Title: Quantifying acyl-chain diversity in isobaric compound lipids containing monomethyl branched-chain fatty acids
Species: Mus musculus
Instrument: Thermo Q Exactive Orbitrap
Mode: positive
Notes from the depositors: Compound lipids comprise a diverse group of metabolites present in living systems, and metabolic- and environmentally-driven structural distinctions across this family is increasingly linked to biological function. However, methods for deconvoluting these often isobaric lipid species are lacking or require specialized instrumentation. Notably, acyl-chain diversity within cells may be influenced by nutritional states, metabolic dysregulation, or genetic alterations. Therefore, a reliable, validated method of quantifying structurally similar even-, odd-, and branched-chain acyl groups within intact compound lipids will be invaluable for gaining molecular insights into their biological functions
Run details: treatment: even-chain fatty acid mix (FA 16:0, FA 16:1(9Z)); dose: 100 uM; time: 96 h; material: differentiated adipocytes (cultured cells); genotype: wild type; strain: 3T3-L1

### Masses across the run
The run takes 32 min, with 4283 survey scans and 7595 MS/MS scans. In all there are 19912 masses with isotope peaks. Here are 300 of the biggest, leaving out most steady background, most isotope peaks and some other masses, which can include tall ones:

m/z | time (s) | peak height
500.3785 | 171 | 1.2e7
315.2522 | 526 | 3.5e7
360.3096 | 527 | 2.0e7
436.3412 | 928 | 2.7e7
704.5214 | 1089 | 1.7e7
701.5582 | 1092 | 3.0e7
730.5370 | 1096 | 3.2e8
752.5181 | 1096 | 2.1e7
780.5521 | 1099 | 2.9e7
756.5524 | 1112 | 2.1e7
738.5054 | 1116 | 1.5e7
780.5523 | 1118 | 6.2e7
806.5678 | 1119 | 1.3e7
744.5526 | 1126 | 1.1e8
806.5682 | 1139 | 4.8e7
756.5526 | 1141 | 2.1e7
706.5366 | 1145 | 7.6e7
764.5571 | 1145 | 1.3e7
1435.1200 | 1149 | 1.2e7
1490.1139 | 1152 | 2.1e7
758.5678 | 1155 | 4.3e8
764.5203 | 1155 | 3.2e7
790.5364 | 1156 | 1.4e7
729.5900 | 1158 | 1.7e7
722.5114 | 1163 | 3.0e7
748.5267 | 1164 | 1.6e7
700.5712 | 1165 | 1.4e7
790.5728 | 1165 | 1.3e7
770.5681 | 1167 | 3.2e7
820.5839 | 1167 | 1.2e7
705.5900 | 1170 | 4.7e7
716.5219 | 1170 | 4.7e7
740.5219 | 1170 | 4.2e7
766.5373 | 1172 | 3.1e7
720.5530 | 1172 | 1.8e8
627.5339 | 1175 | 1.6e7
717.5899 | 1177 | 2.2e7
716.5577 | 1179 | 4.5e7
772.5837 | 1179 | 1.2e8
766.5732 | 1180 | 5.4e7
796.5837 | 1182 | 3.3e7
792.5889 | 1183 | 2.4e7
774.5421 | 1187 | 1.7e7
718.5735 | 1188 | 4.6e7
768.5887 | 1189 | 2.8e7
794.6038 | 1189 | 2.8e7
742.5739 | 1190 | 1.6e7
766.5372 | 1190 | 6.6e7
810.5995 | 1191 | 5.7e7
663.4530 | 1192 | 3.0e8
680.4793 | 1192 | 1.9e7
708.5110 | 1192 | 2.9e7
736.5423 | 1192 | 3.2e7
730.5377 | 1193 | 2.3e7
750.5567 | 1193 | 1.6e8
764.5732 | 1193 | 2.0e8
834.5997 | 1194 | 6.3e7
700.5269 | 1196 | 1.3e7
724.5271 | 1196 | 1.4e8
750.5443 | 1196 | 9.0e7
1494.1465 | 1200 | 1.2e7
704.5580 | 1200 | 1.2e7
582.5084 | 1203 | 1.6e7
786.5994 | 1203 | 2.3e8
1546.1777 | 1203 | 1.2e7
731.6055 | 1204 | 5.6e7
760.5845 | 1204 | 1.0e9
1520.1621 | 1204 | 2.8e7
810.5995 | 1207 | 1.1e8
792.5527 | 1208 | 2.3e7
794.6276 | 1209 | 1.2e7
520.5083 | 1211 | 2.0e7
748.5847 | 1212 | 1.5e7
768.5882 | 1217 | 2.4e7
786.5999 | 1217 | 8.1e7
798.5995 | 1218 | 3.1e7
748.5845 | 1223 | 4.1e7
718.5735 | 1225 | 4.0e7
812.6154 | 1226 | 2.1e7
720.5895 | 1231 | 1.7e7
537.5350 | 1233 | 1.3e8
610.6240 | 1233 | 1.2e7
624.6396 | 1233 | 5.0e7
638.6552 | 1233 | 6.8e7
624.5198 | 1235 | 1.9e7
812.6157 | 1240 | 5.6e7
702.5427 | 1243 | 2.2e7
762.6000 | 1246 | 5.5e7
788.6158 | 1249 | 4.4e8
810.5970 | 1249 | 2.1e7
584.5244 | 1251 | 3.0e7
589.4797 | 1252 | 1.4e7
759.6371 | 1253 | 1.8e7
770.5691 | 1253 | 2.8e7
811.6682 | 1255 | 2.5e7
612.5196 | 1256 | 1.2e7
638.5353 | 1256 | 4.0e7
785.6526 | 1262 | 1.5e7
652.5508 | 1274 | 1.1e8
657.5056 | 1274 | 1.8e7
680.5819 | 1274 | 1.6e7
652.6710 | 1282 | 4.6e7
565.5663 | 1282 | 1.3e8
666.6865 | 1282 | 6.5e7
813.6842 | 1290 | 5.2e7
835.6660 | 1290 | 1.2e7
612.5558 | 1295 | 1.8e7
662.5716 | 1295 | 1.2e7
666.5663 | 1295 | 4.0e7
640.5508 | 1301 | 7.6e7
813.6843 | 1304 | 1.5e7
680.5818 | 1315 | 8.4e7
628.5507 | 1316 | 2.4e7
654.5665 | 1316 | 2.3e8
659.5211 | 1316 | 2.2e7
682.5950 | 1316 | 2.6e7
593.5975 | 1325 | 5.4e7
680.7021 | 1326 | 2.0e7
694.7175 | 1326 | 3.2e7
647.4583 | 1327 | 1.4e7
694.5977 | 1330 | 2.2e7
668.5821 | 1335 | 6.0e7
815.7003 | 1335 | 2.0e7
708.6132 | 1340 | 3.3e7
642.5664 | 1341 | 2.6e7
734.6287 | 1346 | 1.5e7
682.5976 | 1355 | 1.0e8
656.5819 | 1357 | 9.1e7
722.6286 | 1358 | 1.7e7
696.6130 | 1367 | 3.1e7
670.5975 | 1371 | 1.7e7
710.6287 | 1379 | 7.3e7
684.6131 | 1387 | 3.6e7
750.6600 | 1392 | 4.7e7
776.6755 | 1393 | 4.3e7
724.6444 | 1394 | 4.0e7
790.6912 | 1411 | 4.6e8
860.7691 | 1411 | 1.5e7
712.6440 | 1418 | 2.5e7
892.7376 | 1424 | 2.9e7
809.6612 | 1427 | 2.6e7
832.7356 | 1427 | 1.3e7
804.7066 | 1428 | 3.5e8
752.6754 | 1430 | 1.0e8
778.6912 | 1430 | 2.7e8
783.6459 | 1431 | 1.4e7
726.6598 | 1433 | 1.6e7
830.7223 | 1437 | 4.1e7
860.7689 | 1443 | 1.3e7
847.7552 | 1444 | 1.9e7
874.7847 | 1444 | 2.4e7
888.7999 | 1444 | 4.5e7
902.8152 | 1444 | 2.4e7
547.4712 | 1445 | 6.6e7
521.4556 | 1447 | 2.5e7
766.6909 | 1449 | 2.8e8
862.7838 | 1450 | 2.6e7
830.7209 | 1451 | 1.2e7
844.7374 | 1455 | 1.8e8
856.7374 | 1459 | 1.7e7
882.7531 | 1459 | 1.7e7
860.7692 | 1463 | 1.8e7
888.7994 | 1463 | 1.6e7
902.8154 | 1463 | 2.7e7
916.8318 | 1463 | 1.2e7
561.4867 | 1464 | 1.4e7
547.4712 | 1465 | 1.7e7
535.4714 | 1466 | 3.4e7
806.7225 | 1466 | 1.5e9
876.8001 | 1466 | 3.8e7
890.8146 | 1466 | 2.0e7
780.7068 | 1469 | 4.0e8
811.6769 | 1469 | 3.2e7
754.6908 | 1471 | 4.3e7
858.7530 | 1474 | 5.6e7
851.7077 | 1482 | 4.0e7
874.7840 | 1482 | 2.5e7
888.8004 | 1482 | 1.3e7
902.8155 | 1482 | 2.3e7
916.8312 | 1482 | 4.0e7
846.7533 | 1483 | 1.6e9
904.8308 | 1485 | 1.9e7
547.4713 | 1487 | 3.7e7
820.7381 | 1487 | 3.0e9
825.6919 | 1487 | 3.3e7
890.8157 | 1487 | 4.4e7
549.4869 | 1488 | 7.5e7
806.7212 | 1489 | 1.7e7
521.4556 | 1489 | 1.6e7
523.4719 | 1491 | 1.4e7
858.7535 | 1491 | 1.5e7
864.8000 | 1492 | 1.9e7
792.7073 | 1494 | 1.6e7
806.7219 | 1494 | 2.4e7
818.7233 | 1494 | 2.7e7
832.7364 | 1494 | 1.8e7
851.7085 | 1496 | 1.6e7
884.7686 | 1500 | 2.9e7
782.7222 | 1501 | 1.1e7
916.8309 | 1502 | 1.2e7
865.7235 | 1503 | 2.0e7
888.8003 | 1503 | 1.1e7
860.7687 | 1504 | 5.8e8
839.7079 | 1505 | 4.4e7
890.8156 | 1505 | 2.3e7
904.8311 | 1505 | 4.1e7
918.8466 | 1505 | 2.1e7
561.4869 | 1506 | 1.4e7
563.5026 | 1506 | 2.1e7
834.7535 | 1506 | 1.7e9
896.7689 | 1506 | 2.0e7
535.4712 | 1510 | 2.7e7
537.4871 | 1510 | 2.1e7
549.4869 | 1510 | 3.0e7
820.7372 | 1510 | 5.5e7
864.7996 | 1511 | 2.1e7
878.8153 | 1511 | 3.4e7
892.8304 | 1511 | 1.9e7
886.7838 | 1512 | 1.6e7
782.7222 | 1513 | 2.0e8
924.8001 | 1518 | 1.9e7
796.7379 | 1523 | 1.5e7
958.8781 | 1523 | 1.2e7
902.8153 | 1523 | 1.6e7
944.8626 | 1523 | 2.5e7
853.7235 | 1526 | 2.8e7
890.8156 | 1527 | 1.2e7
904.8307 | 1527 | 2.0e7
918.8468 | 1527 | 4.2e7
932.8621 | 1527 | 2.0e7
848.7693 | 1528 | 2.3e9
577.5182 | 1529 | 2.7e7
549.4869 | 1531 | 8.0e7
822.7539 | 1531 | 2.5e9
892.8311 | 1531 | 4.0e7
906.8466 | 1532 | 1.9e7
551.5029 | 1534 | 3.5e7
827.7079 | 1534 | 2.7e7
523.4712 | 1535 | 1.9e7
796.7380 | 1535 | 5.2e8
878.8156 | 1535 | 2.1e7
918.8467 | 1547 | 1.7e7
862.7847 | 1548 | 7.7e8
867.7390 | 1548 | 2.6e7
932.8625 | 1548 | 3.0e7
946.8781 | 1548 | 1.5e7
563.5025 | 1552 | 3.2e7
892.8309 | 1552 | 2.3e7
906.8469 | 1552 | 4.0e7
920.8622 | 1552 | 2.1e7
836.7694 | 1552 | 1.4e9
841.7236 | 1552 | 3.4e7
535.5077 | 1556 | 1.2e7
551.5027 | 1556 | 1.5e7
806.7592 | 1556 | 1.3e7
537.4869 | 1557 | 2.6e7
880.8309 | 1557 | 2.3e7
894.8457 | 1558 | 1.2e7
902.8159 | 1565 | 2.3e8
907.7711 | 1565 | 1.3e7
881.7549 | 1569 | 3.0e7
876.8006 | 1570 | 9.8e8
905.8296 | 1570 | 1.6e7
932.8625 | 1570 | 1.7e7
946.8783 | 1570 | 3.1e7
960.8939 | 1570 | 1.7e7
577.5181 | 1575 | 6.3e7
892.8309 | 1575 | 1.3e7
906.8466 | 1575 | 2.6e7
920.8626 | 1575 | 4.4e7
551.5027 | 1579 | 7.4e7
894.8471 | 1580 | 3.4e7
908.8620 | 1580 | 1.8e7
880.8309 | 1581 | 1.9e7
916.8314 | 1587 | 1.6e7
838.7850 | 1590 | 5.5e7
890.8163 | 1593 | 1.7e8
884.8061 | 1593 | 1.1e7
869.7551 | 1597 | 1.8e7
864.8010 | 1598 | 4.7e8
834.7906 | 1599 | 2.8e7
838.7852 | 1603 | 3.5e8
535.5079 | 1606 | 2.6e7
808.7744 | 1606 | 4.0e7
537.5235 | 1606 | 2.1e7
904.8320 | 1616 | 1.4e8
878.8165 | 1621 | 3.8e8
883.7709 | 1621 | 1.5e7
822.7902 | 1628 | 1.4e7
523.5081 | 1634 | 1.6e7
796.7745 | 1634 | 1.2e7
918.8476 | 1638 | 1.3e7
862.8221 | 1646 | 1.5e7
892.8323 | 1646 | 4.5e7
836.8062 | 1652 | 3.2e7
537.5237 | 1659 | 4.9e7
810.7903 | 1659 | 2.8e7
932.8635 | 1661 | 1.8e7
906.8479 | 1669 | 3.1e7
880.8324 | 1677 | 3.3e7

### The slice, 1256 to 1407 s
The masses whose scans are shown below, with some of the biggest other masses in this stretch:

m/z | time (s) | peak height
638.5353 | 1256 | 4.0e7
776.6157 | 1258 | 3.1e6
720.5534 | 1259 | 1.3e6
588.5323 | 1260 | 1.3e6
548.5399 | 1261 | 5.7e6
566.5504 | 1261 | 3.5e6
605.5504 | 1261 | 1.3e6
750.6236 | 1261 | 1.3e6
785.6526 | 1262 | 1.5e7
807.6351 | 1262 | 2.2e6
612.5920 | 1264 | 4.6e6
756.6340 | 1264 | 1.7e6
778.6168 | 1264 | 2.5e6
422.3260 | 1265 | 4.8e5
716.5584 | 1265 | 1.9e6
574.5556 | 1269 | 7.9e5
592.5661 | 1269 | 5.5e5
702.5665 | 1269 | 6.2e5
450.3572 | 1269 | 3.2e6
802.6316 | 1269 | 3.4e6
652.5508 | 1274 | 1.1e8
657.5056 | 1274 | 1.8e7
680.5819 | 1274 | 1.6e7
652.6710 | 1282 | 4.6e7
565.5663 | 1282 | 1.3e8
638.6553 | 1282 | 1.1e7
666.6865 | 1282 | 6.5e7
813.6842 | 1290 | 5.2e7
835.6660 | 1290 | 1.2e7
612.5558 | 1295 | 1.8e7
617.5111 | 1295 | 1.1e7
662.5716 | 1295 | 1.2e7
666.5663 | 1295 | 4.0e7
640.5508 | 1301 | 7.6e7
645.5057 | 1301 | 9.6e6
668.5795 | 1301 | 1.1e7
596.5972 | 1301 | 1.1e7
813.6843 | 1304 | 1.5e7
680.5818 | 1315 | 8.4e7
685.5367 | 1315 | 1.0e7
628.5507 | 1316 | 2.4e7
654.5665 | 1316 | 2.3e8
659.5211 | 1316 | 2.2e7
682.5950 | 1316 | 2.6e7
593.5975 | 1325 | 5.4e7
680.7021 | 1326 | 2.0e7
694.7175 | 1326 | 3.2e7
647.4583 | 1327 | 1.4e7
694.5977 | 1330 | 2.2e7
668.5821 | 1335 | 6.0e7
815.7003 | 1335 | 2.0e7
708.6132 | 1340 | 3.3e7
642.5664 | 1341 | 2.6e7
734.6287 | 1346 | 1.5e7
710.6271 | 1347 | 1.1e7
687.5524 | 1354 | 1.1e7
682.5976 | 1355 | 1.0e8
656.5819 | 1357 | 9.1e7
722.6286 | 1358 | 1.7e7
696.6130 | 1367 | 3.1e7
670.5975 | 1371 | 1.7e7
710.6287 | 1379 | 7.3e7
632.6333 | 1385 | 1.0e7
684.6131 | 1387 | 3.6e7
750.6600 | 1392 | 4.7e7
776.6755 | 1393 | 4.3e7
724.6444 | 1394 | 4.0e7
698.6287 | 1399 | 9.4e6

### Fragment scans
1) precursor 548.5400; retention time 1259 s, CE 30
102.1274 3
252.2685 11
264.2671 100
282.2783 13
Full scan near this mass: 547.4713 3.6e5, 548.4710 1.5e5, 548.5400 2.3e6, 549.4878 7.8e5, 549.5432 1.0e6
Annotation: Cer 18:1;O2/18:0, C36H71NO3, [M+H-H2O]+; ceramide by its class-specific fragments.
Peak assignments:
- 252.2685 C17H34N+
- 264.2671 C18H34N+
- 282.2783 C18H36NO+

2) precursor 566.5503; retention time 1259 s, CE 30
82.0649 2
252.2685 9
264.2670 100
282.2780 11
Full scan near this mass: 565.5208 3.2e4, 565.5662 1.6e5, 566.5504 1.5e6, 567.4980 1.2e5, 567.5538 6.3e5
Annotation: ceramide; Cer 18:1;O2/18:0; C36H71NO3; [M+H]+.
Peak assignments:
- 252.2685 C17H34N+
- 264.2670 C18H34N+
- 282.2780 C18H36NO+

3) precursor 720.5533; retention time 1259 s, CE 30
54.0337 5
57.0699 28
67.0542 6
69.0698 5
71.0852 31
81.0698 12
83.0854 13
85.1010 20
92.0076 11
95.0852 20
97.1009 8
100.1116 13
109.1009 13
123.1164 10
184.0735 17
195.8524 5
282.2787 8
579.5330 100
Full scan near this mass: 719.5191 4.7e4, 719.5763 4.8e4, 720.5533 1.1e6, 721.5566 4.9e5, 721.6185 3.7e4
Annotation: Ion formula C39H79NO8P+; adduct and structure open. Class: Glycerophospholipids.
Peak assignments:
- 54.0337 C3H4N+
- 57.0699 C4H9+
- 67.0542 C5H7+
- 69.0698 C5H9+
- 71.0852 C5H11+
- 81.0698 C6H9+
- 83.0854 C6H11+
- 85.1010 C6H13+
- 95.0852 C7H11+
- 97.1009 C7H13+
- 100.1116 C6H14N+
- 109.1009 C8H13+
- 123.1164 C9H15+
- 184.0735 C5H15NO4P+
- 282.2787 C18H36NO+
- 579.5330 C37H71O4+ loss of C2H8NO4P

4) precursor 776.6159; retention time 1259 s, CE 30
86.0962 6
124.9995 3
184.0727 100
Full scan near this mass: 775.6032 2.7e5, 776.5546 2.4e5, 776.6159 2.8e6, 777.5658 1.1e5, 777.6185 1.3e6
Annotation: [M+H]+ of PC 35:0, C43H86NO8P (rule-based lipid annotation).
Peak assignments:
- 86.0962 C5H12N+
- 184.0727 C5H15NO4P+

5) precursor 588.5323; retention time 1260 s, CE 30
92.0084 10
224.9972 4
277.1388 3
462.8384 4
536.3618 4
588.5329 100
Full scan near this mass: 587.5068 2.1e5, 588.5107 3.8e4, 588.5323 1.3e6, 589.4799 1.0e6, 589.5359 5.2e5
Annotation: Comes out with scan 2, and together they fit one molecule, C36H71NO3, as [M+H]+ there and [M+Na]+ here. That would make the ion C36H71NNaO3+.

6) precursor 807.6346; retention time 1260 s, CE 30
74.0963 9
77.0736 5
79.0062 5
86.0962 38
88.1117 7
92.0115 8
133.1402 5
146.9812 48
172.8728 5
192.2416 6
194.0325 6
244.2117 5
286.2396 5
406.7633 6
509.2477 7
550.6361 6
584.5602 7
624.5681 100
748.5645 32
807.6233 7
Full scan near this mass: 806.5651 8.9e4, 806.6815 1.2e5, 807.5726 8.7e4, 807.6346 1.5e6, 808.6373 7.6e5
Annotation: [M+Na]+ of SM 40:2;O2, C45H89N2O6P.
Peak assignments:
- 74.0963 C4H12N+
- 86.0962 C5H12N+
- 88.1117 C5H14N+
- 146.9812 C2H5NaO4P+
- 807.6233 C45H89N2NaO6P+ precursor

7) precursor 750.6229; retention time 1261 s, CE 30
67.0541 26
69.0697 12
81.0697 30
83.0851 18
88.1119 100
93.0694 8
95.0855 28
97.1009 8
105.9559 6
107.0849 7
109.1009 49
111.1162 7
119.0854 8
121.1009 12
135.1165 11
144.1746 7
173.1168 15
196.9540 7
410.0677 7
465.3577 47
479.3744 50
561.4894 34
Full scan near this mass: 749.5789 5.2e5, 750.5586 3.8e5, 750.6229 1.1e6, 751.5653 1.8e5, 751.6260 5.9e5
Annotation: Best ion formula, uncertain: C45H84NO7+.
Peak assignments:
- 67.0541 C5H7+
- 69.0697 C5H9+
- 81.0697 C6H9+
- 83.0851 C6H11+
- 93.0694 C7H9+
- 95.0855 C7H11+
- 97.1009 C7H13+
- 107.0849 C8H11+
- 109.1009 C8H13+
- 111.1162 C8H15+
- 119.0854 C9H11+
- 121.1009 C9H13+
- 135.1165 C10H15+
- 173.1168 C9H17O3+
- 465.3577 C28H49O5+

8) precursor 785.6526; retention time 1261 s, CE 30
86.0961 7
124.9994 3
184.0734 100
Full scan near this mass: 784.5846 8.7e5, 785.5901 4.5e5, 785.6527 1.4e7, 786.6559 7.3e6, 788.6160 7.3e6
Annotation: Comes out with scan 6, and the two masses fit one molecule, C45H89N2O6P, as [M+Na]+ there and [M+H]+ here. Lipid: SM 40:2;O2 (C45H89N2O6P, [M+H]+).
Peak assignments:
- 86.0961 C5H12N+
- 184.0734 C5H15NO4P+

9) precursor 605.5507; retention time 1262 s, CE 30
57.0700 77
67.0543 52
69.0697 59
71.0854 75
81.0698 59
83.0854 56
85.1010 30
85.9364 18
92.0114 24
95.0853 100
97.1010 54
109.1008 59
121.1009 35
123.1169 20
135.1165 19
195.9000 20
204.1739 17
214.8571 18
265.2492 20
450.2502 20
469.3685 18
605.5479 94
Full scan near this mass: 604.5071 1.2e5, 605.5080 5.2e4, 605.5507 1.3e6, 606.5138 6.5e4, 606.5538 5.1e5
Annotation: C39H73O4+; most likely C39H74O5 as [M+H-H2O]+. No structure assigned. Class: Glycerolipids.
Peak assignments:
- 57.0700 C4H9+
- 67.0543 C5H7+
- 69.0697 C5H9+
- 71.0854 C5H11+
- 81.0698 C6H9+
- 83.0854 C6H11+
- 85.1010 C6H13+
- 95.0853 C7H11+
- 97.1010 C7H13+
- 109.1008 C8H13+
- 121.1009 C9H13+
- 123.1169 C9H15+
- 135.1165 C10H15+
- 605.5479 C39H73O4+ precursor

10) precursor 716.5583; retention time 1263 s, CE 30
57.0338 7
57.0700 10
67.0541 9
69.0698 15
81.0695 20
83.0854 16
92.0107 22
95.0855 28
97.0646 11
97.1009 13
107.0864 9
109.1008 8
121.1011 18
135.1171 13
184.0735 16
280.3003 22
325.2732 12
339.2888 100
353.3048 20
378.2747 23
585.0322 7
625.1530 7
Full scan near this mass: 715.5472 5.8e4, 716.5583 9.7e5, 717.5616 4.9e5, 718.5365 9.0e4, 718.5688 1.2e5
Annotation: C40H79NO7P+; most likely C40H78NO7P as [M+H]+. No structure assigned. Class: Glycerophospholipids.
Peak assignments:
- 57.0338 C3H5O+
- 57.0700 C4H9+
- 67.0541 C5H7+
- 69.0698 C5H9+
- 81.0695 C6H9+
- 83.0854 C6H11+
- 95.0855 C7H11+
- 97.0646 C6H9O+
- 97.1009 C7H13+
- 109.1008 C8H13+
- 121.1011 C9H13+
- 135.1171 C10H15+
- 184.0735 C5H15NO4P+
- 325.2732 C20H37O3+
- 339.2888 C21H39O3+
- 353.3048 C22H41O3+
- 378.2747 C19H41NO4P+

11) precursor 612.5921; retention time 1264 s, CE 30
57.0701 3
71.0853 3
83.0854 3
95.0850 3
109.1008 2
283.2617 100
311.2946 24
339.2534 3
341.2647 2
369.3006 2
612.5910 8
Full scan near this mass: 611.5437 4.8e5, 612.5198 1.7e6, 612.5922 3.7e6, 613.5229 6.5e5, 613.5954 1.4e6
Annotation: Best ion formula, uncertain: C38H78NO4+.
Peak assignments:
- 283.2617 C18H35O2+
- 311.2946 C20H39O2+
- 612.5910 C38H78NO4+ precursor

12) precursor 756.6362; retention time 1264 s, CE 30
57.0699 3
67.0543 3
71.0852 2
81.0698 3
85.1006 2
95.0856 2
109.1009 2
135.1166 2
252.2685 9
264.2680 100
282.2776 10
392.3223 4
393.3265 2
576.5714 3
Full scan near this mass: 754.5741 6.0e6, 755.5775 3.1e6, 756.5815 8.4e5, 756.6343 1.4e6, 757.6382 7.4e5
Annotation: hexosylceramide; HexCer 18:1;O2/20:0; C44H85NO8; [M+H]+.
Peak assignments:
- 252.2685 C17H34N+
- 264.2680 C18H34N+
- 282.2776 C18H36NO+

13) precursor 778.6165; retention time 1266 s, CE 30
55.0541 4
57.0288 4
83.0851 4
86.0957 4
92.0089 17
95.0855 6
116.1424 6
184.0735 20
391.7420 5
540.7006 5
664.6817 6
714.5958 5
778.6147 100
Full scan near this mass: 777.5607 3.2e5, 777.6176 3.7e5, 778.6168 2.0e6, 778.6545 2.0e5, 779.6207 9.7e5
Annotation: Elutes with scan 12, and the two masses fit one molecule, C44H85NO8, as [M+H]+ there and [M+Na]+ here. From this scan alone: Low-mass fragments fit 95.0855 C7H11+, 86.0957 C5H12N+, 83.0851 C6H11+, 55.0541 C4H7+.

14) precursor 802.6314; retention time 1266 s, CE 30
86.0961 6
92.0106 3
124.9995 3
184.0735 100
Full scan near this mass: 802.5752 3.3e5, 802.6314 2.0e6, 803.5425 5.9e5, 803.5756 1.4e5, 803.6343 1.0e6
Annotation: Fragments are those of a phosphatidylcholine. Mass fits PC 37:1, C45H88NO8P, as [M+H]+.
Peak assignments:
- 86.0961 C5H12N+
- 184.0735 C5H15NO4P+

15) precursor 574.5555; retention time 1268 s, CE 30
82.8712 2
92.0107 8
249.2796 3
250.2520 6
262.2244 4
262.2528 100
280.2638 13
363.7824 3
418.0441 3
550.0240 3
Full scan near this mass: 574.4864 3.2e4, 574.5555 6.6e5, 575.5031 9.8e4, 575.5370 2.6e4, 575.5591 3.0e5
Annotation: C38H72NO2+; most likely C38H73NO3 as [M+H-H2O]+. No structure assigned. Class: Fatty Acyls.
Peak assignments:
- 250.2520 C17H32N+
- 262.2528 C18H32N+

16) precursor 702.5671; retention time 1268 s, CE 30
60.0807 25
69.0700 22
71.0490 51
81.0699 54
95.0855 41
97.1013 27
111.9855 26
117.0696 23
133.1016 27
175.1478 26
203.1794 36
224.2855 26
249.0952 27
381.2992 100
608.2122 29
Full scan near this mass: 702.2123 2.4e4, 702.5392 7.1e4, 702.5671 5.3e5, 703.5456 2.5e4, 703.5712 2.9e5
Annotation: Best ion formula, uncertain: C43H76NO6+. This scan alone may not settle the call.
Peak assignments:
- 69.0700 C5H9+
- 71.0490 C4H7O+
- 81.0699 C6H9+
- 95.0855 C7H11+
- 97.1013 C7H13+
- 117.0696 C9H9+
- 133.1016 C10H13+
- 175.1478 C13H19+
- 203.1794 C15H23+
- 381.2992 C23H41O4+

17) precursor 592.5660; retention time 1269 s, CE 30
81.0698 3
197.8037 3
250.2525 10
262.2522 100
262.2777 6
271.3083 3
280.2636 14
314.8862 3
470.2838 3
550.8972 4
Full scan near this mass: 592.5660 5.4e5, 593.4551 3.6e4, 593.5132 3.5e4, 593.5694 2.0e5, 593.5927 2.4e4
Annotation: A weak lead: Cer 38:2;O2, C38H73NO3, [M+H]+.
Peak assignments:
- 250.2525 C17H32N+
- 262.2522 C18H32N+
- 280.2636 C18H34NO+

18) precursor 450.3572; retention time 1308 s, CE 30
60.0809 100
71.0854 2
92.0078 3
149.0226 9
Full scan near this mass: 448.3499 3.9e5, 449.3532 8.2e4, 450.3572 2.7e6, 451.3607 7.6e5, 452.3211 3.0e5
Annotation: Ion formula C27H48NO4+; adduct and structure open.
Peak assignments:
- 60.0809 C3H10N+
- 149.0226 C8H5O3+

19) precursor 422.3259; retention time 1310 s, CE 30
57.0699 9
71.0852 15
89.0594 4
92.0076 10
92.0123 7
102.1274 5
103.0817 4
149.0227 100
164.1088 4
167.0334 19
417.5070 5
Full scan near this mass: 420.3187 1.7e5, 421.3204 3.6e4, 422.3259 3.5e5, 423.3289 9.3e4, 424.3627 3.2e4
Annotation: C25H44NO4+; most likely C25H40O4 as [M+NH4]+. No structure assigned. Class: Benzene and substituted derivatives.
Peak assignments:
- 57.0699 C4H9+
- 71.0852 C5H11+
- 149.0227 C8H5O3+
- 167.0334 C8H7O4+

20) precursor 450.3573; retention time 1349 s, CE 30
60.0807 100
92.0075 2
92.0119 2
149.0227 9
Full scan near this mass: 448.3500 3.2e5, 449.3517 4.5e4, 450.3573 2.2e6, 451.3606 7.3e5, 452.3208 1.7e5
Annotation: Ion formula C27H48NO4+; adduct and structure open. This scan alone may not settle the call.
Peak assignments:
- 60.0807 C3H10N+
- 149.0227 C8H5O3+

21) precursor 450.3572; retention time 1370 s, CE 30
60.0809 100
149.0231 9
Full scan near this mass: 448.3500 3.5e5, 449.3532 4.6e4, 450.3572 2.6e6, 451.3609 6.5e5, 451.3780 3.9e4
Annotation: Ion formula C27H48NO4+; adduct and structure open. This scan alone may not settle the call.
Peak assignments:
- 60.0809 C3H10N+
- 149.0231 C8H5O3+

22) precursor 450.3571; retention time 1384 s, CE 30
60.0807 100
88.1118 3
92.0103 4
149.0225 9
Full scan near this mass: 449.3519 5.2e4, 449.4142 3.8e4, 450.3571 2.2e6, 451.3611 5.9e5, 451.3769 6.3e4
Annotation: Ion formula C27H48NO4+; adduct and structure open. This scan alone may not settle the call.
Peak assignments:
- 60.0807 C3H10N+
- 149.0225 C8H5O3+

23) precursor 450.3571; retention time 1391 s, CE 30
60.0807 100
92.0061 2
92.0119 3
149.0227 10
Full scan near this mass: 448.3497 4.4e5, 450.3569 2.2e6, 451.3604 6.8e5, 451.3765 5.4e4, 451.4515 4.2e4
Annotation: Ion formula C27H48NO4+; adduct and structure open.
Peak assignments:
- 60.0807 C3H10N+
- 149.0227 C8H5O3+

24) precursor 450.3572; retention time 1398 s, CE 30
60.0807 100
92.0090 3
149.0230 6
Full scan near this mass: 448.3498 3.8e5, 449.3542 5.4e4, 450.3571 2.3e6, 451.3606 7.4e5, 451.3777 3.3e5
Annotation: Ion formula C27H48NO4+; adduct and structure open.
Peak assignments:
- 60.0807 C3H10N+
- 149.0230 C8H5O3+

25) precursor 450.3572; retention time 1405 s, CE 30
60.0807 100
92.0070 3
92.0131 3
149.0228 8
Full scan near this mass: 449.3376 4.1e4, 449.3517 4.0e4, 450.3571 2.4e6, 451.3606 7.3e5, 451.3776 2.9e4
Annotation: Ion formula C27H48NO4+; adduct and structure open. This scan alone may not settle the call.
Peak assignments:
- 60.0807 C3H10N+
- 149.0228 C8H5O3+

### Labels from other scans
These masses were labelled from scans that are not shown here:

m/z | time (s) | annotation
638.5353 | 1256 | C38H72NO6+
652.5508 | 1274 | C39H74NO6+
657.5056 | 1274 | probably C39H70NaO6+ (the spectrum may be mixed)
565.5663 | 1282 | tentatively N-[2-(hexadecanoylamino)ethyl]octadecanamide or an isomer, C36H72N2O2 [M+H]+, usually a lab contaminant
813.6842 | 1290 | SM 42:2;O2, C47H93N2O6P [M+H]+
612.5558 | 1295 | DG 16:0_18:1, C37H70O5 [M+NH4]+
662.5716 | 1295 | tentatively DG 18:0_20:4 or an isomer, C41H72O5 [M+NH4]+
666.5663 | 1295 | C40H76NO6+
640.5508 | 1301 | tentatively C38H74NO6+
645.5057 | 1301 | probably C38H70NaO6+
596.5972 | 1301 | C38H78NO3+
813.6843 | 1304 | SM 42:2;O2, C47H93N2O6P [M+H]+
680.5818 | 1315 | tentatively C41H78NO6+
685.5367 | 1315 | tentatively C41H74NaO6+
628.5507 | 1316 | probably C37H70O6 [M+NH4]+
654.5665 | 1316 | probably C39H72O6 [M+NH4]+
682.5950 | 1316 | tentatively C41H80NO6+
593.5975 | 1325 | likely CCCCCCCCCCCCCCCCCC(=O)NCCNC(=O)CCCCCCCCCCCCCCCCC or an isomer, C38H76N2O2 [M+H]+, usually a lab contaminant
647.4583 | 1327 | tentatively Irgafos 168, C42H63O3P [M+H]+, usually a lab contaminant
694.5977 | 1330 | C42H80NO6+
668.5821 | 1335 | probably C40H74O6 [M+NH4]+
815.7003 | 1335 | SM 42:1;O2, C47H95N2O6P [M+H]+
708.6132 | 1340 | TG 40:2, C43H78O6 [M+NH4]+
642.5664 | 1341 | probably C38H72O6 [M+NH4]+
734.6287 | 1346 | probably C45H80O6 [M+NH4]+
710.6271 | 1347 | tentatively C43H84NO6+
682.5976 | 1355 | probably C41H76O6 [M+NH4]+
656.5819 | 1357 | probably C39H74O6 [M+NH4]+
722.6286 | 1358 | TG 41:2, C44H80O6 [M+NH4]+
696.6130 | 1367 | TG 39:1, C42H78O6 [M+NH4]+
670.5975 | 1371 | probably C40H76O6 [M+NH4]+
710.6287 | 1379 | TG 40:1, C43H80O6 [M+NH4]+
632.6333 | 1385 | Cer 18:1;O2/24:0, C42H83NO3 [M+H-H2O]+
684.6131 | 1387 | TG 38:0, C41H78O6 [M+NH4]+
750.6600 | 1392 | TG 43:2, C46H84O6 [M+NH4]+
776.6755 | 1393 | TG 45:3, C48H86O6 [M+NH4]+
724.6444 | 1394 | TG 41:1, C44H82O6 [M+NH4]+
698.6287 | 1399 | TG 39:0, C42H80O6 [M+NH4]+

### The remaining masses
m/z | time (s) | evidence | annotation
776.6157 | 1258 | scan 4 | PC 35:0, C43H86NO8P [M+H]+
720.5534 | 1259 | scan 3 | C39H79NO8P+
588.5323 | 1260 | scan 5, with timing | probably [M+Na]+ of the molecule that gives 566.5504 (Cer 18:1;O2/18:0)
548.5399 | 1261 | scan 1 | Cer 18:1;O2/18:0, C36H71NO3 [M+H-H2O]+
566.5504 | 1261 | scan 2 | Cer 18:1;O2/18:0, C36H71NO3 [M+H]+
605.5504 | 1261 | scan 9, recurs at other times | probably C39H74O5 [M+H-H2O]+ (perhaps background, or a peak's tail)
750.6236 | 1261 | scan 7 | tentatively C45H84NO7+
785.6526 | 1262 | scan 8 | SM 40:2;O2, C45H89N2O6P [M+H]+
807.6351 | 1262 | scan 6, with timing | probably [M+Na]+ of the molecule that gives 785.6526 (SM 40:2;O2)
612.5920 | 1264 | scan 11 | tentatively C38H78NO4+
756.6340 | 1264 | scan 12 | HexCer 18:1;O2/20:0, C44H85NO8 [M+H]+
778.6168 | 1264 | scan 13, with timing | probably [M+Na]+ of the molecule that gives 756.6340 (HexCer 18:1;O2/20:0)
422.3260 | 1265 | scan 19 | probably C25H40O4 [M+NH4]+
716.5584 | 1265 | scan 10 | probably C40H78NO7P [M+H]+
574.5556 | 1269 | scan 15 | probably C38H73NO3 [M+H-H2O]+
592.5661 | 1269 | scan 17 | tentatively Cer 38:2;O2, C38H73NO3 [M+H]+
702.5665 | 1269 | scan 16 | tentatively C43H76NO6+
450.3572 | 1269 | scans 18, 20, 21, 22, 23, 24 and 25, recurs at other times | C27H48NO4+ (perhaps background, or a peak's tail)
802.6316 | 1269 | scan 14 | PC 37:1, C45H88NO8P [M+H]+
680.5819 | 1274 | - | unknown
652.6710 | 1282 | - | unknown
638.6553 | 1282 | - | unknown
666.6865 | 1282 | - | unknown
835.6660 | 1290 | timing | probably [M+Na]+ of the molecule that gives 813.6842 (SM 42:2;O2)
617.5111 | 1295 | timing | probably [M+Na]+ of the molecule that gives 612.5558 (DG 16:0_18:1)
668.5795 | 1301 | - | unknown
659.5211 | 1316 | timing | probably [M+Na]+ of the molecule that gives 654.5665 (C39H72O6)
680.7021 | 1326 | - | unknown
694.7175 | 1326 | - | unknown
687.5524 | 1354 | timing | probably [M+Na]+ of the molecule that gives 682.5976 (C41H76O6)

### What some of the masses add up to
- At 1261 s, 2 masses probably come from one molecule, Cer 18:1;O2/18:0 (C36H71NO3): 566.5504 [M+H]+ and 588.5323 [M+Na]+.
- At 1262 s, 2 masses probably come from one molecule, SM 40:2;O2 (C45H89N2O6P): 785.6526 [M+H]+ and 807.6351 [M+Na]+.
- At 1264 s, 2 masses probably come from one molecule, HexCer 18:1;O2/20:0 (C44H85NO8): 756.6340 [M+H]+ and 778.6168 [M+Na]+.
- At 1290 s, 2 masses probably come from one molecule, SM 42:2;O2 (C47H93N2O6P): 813.6842 [M+H]+ and 835.6660 [M+Na]+.
- At 1295 s, 2 masses probably come from one molecule, DG 16:0_18:1 (C37H70O5): 612.5558 [M+NH4]+ and 617.5111 [M+Na]+.
- At 1316 s, 2 masses probably come from one molecule, C39H72O6: 654.5665 [M+NH4]+ and 659.5211 [M+Na]+.
- At 1355 s, 2 masses probably come from one molecule, C41H76O6: 682.5976 [M+NH4]+ and 687.5524 [M+Na]+.